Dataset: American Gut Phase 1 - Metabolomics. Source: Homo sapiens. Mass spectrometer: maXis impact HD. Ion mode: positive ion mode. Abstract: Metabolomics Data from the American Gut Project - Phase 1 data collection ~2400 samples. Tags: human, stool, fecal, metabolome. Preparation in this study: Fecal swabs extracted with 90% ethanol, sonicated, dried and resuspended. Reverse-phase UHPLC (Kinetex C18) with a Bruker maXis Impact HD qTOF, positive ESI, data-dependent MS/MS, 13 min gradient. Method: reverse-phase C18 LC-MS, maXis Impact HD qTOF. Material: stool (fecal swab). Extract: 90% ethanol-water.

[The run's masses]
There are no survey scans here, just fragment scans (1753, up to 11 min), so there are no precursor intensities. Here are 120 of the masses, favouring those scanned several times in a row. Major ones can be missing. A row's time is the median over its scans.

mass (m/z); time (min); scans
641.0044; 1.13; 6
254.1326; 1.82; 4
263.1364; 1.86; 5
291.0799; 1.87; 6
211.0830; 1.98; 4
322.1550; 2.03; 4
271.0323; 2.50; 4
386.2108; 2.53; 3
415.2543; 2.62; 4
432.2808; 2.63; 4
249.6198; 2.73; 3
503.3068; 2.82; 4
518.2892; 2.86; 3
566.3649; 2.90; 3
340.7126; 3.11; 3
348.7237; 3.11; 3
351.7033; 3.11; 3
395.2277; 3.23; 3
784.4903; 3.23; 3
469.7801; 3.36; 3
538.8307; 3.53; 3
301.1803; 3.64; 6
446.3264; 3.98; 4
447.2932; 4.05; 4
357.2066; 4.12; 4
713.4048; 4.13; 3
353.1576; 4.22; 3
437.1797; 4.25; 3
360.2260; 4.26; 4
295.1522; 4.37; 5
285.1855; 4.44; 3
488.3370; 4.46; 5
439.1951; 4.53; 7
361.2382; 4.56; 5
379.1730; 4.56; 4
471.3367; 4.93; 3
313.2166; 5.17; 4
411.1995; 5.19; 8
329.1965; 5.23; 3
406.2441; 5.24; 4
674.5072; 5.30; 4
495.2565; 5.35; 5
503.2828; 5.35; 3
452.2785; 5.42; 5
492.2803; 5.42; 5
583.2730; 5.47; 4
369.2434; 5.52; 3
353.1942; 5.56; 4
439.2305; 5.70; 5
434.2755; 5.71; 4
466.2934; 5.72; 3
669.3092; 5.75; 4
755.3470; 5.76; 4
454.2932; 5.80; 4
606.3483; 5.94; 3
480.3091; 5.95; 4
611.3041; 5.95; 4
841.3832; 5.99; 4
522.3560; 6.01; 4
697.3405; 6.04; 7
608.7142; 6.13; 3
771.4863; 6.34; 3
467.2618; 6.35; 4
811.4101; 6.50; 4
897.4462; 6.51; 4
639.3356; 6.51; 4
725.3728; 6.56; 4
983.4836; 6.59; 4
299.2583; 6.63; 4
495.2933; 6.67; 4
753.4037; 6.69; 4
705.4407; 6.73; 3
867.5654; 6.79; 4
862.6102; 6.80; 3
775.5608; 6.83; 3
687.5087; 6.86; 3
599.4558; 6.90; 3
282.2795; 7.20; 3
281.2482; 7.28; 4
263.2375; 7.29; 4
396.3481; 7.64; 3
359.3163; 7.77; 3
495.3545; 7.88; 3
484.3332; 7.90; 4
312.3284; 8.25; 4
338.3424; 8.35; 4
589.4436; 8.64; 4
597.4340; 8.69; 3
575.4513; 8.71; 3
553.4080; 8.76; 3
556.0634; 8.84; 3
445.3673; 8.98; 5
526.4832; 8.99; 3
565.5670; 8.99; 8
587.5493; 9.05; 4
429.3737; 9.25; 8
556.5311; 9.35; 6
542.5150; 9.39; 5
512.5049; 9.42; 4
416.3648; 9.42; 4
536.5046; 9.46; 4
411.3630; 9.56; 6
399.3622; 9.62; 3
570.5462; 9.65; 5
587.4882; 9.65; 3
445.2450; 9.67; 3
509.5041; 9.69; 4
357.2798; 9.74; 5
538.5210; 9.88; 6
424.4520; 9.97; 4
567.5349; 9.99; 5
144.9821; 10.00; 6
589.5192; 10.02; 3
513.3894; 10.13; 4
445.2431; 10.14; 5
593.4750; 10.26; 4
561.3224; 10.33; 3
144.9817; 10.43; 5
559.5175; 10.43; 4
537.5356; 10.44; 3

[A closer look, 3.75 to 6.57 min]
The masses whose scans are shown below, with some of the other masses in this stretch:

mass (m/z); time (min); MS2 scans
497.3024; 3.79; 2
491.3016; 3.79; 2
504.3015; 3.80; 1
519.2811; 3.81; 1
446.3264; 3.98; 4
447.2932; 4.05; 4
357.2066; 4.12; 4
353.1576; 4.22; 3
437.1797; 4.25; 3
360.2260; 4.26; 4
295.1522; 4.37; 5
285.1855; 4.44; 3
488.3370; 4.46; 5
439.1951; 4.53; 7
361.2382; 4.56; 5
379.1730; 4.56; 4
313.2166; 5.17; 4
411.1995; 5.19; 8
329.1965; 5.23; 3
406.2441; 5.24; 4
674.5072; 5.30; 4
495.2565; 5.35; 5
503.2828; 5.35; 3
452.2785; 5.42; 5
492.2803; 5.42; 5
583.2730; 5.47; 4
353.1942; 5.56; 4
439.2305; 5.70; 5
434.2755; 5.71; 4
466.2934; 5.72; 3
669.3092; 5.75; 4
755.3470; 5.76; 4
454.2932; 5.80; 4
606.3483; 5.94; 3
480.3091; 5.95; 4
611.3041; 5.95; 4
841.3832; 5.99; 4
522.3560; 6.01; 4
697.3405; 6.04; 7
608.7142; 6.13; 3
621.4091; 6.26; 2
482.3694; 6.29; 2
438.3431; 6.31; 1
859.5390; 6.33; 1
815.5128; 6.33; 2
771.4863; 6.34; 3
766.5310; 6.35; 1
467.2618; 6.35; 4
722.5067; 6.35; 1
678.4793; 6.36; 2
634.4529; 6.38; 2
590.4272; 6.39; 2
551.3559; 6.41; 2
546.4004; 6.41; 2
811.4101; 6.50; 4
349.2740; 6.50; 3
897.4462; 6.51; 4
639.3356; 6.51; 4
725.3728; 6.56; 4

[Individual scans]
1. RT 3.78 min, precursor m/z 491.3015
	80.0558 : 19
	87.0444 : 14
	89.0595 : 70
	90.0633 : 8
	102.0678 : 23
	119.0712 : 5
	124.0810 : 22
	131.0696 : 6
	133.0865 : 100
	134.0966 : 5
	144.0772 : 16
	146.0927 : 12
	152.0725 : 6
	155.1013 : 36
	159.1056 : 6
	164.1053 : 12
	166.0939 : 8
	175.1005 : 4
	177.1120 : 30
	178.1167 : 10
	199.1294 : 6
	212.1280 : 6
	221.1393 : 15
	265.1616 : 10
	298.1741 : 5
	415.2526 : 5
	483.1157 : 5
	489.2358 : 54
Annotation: Tentative composition C28H43O7+. Another ion of the same compound would help confirm this. (p = 0.63).
Annotated peaks:
  m/z 87.0444 C4H7O2+
  m/z 119.0712 C5H11O3+
  m/z 131.0696 C6H11O3+

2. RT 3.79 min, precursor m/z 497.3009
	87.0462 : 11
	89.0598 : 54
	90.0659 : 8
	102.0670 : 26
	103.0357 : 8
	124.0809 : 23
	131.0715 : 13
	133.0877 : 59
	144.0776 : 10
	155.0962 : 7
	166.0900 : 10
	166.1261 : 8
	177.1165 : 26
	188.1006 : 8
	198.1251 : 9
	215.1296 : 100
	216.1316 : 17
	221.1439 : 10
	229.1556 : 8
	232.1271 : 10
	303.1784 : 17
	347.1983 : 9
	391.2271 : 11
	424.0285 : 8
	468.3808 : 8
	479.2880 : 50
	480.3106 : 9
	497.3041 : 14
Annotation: Low-mass fragments fit 89.0598 C4H9O2+.

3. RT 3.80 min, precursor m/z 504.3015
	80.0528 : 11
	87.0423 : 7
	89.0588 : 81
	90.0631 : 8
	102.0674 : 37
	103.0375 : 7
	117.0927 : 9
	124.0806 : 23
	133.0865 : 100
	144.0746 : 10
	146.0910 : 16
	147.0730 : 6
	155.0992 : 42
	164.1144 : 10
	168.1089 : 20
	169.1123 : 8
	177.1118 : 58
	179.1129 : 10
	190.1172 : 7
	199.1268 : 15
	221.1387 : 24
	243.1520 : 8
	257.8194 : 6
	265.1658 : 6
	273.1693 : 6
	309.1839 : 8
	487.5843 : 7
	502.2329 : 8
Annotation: Tentative composition C21H46NO12+. A better scan would help confirm this. (p = 0.80).
Annotated peaks:
  m/z 89.0588 C4H9O2+
  m/z 133.0865 C6H13O3+
  m/z 177.1118 C8H17O4+
  m/z 221.1387 C10H21O5+
  m/z 265.1658 C12H25O6+
  m/z 273.1693 C14H25O5+

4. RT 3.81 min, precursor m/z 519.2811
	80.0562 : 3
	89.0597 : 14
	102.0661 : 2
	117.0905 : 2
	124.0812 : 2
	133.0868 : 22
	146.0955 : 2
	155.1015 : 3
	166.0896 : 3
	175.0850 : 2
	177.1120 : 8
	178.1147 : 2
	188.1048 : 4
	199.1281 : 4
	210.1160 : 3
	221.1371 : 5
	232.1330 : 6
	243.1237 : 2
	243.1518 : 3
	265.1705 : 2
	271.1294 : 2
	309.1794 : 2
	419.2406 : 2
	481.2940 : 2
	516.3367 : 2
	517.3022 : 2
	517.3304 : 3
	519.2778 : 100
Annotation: Ion formula C25H43O11+; adduct and structure open. A better scan would help confirm this. (p = 0.90).
Annotated peaks:
  m/z 89.0597 C4H9O2+
  m/z 117.0905 C6H13O2+
  m/z 133.0868 C6H13O3+
  m/z 177.1120 C8H17O4+
  m/z 221.1371 C10H21O5+
  m/z 243.1237 C12H19O5+
  m/z 419.2406 C24H35O6+
  m/z 519.2778 C25H43O11+ (precursor)
Ranked candidates for C25H42O11 [M+H]+:
  O=Cc1ccc(OCCOCCOCCOCCOCCOCCOCCOCCOCCO)cc1: 0.17
  other: 0.83

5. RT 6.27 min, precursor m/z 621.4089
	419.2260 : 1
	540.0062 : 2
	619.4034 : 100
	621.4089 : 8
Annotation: C30H60NaO11+; most likely C30H60O11 as [M+Na]+. No structure assigned. The selected precursor is its M+2 isotope peak. (p = 0.75)

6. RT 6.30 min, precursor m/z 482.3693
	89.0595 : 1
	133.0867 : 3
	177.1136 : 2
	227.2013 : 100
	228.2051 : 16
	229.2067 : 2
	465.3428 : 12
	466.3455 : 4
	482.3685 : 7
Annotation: Likely CCCCCCCCCCCC(=O)OCCOCCOCCOCCOCCOCCO or a close isomer (C24H48O8, [M+NH4]+). (p = 0.77). Likely class: Fatty Acyls.
Annotated peaks:
  m/z 227.2013 C14H27O2+
  m/z 465.3428 C24H49O8+ loss of NH3
  m/z 482.3685 C24H52NO8+ (precursor)

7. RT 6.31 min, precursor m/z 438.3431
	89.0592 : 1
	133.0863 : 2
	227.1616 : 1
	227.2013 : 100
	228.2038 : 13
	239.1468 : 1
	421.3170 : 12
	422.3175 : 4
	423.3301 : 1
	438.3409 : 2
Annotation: Likely CCCCCCCCCCCC(=O)OCCOCCOCCOCCOCCO or a close isomer (C22H44O7, [M+NH4]+). (p = 0.75). Likely class: Fatty Acyls.
Annotated peaks:
  m/z 227.2013 C14H27O2+
  m/z 421.3170 C22H45O7+ loss of NH3
  m/z 438.3409 C22H48NO7+ (precursor)

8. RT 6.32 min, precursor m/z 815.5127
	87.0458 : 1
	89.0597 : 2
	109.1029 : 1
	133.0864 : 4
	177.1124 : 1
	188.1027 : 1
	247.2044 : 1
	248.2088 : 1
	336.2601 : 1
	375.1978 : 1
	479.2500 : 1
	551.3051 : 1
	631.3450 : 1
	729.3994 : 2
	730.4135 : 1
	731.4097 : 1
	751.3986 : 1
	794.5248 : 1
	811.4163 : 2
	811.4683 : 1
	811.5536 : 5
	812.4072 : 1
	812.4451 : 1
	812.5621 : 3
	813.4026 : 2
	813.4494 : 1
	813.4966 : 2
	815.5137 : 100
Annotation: Tentative composition C41H76NaO14+. Another ion of the same compound would help confirm this.

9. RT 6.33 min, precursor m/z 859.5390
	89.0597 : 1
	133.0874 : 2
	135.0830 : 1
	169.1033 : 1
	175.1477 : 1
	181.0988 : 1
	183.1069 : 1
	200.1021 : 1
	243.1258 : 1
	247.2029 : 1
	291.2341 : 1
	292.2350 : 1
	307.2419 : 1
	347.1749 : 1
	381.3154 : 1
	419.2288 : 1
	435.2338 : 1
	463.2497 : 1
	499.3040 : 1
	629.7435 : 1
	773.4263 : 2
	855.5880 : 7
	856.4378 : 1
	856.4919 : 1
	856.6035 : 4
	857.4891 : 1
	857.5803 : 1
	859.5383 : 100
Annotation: Tentative composition C43H80NaO15+. A better scan would help confirm this.

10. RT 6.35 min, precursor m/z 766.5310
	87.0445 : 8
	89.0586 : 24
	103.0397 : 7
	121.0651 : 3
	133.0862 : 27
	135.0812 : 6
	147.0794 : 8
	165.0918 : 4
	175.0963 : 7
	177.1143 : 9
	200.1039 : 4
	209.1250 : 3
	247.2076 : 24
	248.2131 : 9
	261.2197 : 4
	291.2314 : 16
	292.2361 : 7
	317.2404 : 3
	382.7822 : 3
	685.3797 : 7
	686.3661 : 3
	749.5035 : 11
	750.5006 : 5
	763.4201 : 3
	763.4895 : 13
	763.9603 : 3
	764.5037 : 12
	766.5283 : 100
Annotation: Tentative composition C39H76NO13+.

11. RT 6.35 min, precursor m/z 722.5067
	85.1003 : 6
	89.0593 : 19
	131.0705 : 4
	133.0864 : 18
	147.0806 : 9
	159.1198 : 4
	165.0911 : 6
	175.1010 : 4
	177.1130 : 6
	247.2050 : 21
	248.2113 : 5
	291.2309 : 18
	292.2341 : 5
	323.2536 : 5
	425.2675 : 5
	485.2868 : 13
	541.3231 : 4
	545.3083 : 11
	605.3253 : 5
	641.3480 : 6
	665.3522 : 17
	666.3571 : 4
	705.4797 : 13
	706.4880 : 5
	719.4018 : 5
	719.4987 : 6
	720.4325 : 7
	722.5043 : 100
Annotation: Tentative composition C37H72NO12+.

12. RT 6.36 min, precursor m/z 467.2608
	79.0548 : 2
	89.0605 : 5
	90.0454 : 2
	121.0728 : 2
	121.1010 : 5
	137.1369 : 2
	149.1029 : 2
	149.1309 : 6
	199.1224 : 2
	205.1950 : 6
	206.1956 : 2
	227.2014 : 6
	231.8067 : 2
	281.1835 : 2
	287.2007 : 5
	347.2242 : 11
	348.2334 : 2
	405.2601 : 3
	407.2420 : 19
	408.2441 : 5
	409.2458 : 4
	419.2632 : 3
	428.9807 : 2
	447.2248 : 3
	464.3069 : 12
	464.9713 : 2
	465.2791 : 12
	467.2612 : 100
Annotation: Tentative composition C23H40NaO8+.

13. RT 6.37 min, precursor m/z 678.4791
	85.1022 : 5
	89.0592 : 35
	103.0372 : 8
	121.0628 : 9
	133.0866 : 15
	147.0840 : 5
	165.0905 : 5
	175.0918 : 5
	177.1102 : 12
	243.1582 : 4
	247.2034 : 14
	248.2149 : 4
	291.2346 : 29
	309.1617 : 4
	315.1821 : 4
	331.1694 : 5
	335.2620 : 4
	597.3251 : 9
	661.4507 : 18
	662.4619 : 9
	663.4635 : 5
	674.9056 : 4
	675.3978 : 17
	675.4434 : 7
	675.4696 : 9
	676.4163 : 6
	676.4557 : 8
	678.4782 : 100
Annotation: C35H68NO11+; most likely C35H64O11 as [M+NH4]+. No structure assigned.

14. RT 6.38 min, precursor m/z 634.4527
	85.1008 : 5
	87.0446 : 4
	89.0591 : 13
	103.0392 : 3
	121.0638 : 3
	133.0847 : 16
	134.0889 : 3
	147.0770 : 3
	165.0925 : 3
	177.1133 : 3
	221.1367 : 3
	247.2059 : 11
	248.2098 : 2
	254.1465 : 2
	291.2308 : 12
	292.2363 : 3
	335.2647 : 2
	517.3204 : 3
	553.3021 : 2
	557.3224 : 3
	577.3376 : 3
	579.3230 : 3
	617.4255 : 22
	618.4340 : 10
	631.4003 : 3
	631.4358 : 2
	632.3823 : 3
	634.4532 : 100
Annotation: Tentatively Nonoxynol-9, CCCCCCCCCc1ccc(OCCOCCOCCOCCOCCOCCOCCOCCOCCO)cc1 (C33H60O10, [M+NH4]+). (p = 0.58). Likely class: Phenol ethers.
Annotated peaks:
  m/z 85.1008 C6H13+
  m/z 87.0446 C4H7O2+
  m/z 89.0591 C4H9O2+
  m/z 103.0392 C4H7O3+
  m/z 177.1133 C8H17O4+
  m/z 247.2059 C17H27O+
  m/z 291.2308 C19H31O2+
  m/z 617.4255 C33H61O10+ loss of NH3
  m/z 634.4532 C33H64NO10+ (precursor)
Ranked candidates for C33H60O10 [M+NH4]+:
  Nonoxynol-9, CCCCCCCCCc1ccc(OCCOCCOCCOCCOCCOCCOCCOCCOCCO)cc1: 0.58
  other: 0.42

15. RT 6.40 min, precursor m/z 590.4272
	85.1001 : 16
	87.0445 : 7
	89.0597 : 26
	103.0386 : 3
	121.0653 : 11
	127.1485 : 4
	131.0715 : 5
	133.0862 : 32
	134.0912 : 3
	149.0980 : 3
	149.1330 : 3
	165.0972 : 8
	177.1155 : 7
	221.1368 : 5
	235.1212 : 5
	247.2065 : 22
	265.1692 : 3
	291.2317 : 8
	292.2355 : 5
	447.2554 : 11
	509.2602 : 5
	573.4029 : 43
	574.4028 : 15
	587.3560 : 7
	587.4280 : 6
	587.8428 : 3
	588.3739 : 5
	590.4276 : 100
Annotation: C31H60NO9+; most likely C31H56O9 as [M+NH4]+. No structure assigned. (p = 0.75).
Annotated peaks:
  m/z 87.0445 C4H7O2+
  m/z 103.0386 C4H7O3+
  m/z 121.0653 C8H9O+
  m/z 127.1485 C9H19+
  m/z 149.1330 C11H17+
  m/z 177.1155 C11H15NO+•
  m/z 235.1212 C13H17NO3+•
  m/z 247.2065 C17H27O+
  m/z 291.2317 C19H31O2+
  m/z 573.4029 C31H57O9+ loss of NH3
  m/z 590.4276 C31H60NO9+ (precursor)
Ranked candidates for C31H56O9 [M+NH4]+:
  CCCCCCC(C)(C)c1ccc(OCCOCCOCCOCCOCCOCCOCCOCCO)cc1: 0.19
  CCCCCCCCCc1ccc(OCCOCCOCCOCCOCCOCCOCCOCCO)cc1: 0.18
  other: 0.63

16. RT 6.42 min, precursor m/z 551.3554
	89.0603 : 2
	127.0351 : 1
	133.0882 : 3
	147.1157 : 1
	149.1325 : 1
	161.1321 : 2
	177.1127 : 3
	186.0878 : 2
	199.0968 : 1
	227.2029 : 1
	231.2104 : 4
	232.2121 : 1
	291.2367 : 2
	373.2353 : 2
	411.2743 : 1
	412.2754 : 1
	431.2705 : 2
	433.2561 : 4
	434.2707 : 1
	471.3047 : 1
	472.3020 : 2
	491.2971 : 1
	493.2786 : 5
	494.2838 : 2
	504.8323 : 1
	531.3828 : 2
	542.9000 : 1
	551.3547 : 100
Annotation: Tentative composition C31H51O8+. A better scan would help confirm this. (p = 0.79).
Annotated peaks:
  m/z 149.1325 C11H17+
  m/z 161.1321 C12H17+
  m/z 199.0968 C10H15O4+
  m/z 231.2104 C17H27+
  m/z 373.2353 C23H33O4+
  m/z 411.2743 C23H39O6+
  m/z 433.2561 C25H37O6+
  m/z 472.3020 C25H44O8+•
  m/z 493.2786 C27H41O8+ loss of C4H10
  m/z 551.3547 C31H51O8+ (precursor)

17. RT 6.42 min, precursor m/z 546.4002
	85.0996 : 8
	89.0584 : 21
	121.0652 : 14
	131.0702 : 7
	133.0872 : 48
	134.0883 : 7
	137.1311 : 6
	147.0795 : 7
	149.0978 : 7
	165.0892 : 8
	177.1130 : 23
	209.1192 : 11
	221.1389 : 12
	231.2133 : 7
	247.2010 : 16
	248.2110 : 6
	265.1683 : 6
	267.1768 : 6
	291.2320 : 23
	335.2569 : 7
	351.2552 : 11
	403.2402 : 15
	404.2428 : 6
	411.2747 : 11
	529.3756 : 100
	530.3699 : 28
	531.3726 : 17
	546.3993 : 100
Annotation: Tentative composition C29H56NO8+. (p = 0.89).
Annotated peaks:
  m/z 121.0652 C8H9O+
  m/z 131.0702 C6H11O3+
  m/z 147.0795 C10H11O+
  m/z 209.1192 C15H15N+•
  m/z 291.2320 C19H31O2+
  m/z 529.3756 C29H53O8+ loss of NH3
  m/z 530.3699 C28H52NO8+ loss of CH4
  m/z 546.3993 C29H56NO8+ (precursor)

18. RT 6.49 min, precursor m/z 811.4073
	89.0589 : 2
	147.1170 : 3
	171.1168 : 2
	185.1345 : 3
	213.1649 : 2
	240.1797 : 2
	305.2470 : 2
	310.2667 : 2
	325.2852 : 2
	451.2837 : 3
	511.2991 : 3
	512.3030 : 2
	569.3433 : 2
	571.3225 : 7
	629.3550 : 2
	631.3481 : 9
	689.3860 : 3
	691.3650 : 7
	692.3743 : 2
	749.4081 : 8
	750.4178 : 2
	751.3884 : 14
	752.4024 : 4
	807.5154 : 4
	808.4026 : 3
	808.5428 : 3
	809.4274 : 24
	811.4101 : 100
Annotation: Tentative composition C39H64NaO16+. (p = 0.73).
Annotated peaks:
  m/z 89.0589 C4H9O2+
  m/z 147.1170 C11H15+
  m/z 171.1168 C13H15+
  m/z 213.1649 C16H21+
  m/z 451.2837 C27H40NaO4+
  m/z 569.3433 C32H50NaO7+
  m/z 571.3225 C31H48NaO8+
  m/z 631.3481 C33H52NaO10+
  m/z 749.4081 C38H62NaO13+ loss of CH2O3
  m/z 751.3884 C37H60NaO14+ loss of C2H4O2
  m/z 752.4024 C39H60O14+•
  m/z 811.4101 C39H64NaO16+ (precursor)

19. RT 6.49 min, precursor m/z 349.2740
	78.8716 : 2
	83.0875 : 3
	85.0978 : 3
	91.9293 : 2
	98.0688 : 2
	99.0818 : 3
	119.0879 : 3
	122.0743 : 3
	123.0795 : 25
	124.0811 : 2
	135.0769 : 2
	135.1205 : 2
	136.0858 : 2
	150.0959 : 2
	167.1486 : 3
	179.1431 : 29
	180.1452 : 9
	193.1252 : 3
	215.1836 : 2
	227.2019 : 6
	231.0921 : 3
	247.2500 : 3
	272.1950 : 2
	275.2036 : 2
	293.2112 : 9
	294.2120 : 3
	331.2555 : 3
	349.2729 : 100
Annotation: Tentative composition C22H37O3+. (p = 0.86).
Annotated peaks:
  m/z 123.0795 C8H11O+
  m/z 179.1431 C12H19O+
  m/z 227.2019 C14H27O2+
  m/z 293.2112 C18H29O3+ loss of C4H8
  m/z 349.2729 C22H37O3+ (precursor)
Ranked candidates for C22H36O3 [M+H]+:
  CCCC=Cc1oc(CCCCCCCCCCC(=O)O)c(C)c1C: 0.14
  12,15-Epoxy-13,14-dimethyleicosa-10,12,14-trienoic acid, CCCCCc1oc(C=CCCCCCCCCC(=O)O)c(C)c1C: 0.10
  3-(2,3,6-tributyl-4-hydroxy-5-methylphenyl)propanoic acid, CCCCc1c(C)c(O)c(CCCC)c(CCCC)c1CCC(=O)O: 0.04
  C=CCC1(C(C)C)CCC(C)(C(O)CC(=O)C(C)=CCCC(=C)C)O1: 0.04
  other: 0.68

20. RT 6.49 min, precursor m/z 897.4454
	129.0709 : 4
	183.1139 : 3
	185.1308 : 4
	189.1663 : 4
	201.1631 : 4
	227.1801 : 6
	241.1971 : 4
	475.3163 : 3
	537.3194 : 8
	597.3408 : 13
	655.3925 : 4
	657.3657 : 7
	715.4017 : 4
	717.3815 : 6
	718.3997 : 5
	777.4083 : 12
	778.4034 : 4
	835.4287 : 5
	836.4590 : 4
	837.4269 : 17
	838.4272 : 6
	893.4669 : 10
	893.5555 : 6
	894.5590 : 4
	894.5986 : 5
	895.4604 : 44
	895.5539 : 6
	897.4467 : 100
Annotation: Tentative composition C43H70NaO18+. A better scan would help confirm this. (p = 0.79).
Annotated peaks:
  m/z 129.0709 C10H9+
  m/z 201.1631 C15H21+
  m/z 227.1801 C17H23+
  m/z 475.3163 C30H44NaO3+
  m/z 537.3194 C31H46NaO6+
  m/z 597.3408 C33H50NaO8+
  m/z 655.3925 C31H59O14+
  m/z 717.3815 C37H58NaO12+
  m/z 838.4272 C41H67NaO16+•
  m/z 897.4467 C43H70NaO18+ (precursor)

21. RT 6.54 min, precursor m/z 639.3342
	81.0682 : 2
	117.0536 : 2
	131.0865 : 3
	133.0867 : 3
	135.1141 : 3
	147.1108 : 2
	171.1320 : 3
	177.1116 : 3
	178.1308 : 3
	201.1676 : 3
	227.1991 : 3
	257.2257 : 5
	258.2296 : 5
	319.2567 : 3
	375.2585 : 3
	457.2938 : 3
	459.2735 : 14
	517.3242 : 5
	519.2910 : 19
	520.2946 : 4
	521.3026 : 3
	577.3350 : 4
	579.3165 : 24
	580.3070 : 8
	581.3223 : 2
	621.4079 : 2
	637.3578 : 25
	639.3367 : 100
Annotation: Tentative composition C31H52NaO12+. A better scan would help confirm this. (p = 0.81).
Annotated peaks:
  m/z 131.0865 C10H11+
  m/z 133.0867 C6H13O3+
  m/z 177.1116 C8H17O4+
  m/z 257.2257 C19H29+
  m/z 459.2735 C25H40NaO6+
  m/z 517.3242 C23H49O12+
  m/z 519.2910 C27H44NaO8+
  m/z 577.3350 C30H50NaO9+ loss of CH2O3
  m/z 639.3367 C31H52NaO12+ (precursor)

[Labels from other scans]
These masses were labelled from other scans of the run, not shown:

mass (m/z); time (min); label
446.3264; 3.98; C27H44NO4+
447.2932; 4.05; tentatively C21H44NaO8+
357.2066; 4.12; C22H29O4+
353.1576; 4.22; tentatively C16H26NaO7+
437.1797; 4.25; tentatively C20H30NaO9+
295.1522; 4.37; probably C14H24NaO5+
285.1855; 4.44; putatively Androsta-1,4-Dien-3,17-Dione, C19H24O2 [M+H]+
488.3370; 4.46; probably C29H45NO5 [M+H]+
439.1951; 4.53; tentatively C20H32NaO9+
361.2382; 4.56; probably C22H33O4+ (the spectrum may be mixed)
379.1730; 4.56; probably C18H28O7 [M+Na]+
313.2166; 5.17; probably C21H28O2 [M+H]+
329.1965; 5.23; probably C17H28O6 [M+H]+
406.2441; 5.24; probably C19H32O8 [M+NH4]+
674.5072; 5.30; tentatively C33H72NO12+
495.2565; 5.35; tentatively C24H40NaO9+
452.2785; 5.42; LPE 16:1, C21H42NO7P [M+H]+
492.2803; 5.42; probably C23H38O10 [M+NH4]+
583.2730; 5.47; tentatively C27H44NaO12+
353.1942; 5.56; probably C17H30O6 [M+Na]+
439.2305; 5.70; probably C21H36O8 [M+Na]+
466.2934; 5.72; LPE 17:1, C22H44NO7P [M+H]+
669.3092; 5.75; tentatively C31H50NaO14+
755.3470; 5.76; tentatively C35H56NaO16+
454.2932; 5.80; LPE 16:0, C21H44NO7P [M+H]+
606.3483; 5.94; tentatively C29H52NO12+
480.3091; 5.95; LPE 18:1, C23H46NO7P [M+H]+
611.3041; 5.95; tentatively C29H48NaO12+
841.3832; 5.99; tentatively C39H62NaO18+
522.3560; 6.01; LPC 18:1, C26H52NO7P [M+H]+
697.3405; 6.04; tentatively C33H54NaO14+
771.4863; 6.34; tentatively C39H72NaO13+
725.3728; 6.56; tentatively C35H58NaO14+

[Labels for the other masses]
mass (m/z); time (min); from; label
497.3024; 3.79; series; probably an ethoxylated polymer, one of a series with steps of C2H4O
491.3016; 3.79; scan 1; tentatively C28H43O7+, in a PEG-type series, so probably a contaminant
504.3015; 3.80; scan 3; tentatively C21H46NO12+
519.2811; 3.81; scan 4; probably C25H43O11+
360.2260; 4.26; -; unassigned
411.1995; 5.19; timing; probably [M+Na]+ of the molecule that gives 406.2441 (C19H32O8)
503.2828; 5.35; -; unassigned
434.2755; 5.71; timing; probably [M+NH4]+ of the molecule that gives 439.2305 (C21H36O8)
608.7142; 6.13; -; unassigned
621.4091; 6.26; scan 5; perhaps an isotope peak of C30H60NaO11+
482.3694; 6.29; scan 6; likely CCCCCCCCCCCC(=O)OCCOCCOCCOCCOCCOCCO or an isomer, C24H48O8 [M+NH4]+, usually a lab contaminant
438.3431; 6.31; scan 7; likely CCCCCCCCCCCC(=O)OCCOCCOCCOCCOCCO or an isomer, C22H44O7 [M+NH4]+, usually a lab contaminant
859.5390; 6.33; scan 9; tentatively C43H80NaO15+
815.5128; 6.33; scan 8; tentatively C41H76NaO14+
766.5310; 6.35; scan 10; tentatively C39H76NO13+, in a PEG-type series, so probably a contaminant
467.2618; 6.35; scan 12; tentatively C23H40NaO8+
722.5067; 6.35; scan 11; tentatively C37H72NO12+, in a PEG-type series, so probably a contaminant
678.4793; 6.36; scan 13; probably C35H64O11 [M+NH4]+, in a PEG-type series, so probably a contaminant
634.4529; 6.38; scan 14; tentatively Nonoxynol-9, C33H60O10 [M+NH4]+, usually a lab contaminant
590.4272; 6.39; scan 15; probably C31H56O9 [M+NH4]+, in a PEG-type series, so probably a contaminant
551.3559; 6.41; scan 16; tentatively C31H51O8+
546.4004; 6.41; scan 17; tentatively C29H56NO8+, in a PEG-type series, so probably a contaminant
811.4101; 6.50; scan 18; tentatively C39H64NaO16+
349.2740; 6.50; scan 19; tentatively C22H37O3+
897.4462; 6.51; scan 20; tentatively C43H70NaO18+
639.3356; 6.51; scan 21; tentatively C31H52NaO12+

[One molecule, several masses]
- At 5.24 min, 2 masses probably come from one molecule, C19H32O8: 406.2441 [M+NH4]+ and 411.1995 [M+Na]+.
- At 5.70 min, 2 masses probably come from one molecule, C21H36O8: 439.2305 [M+Na]+ and 434.2755 [M+NH4]+.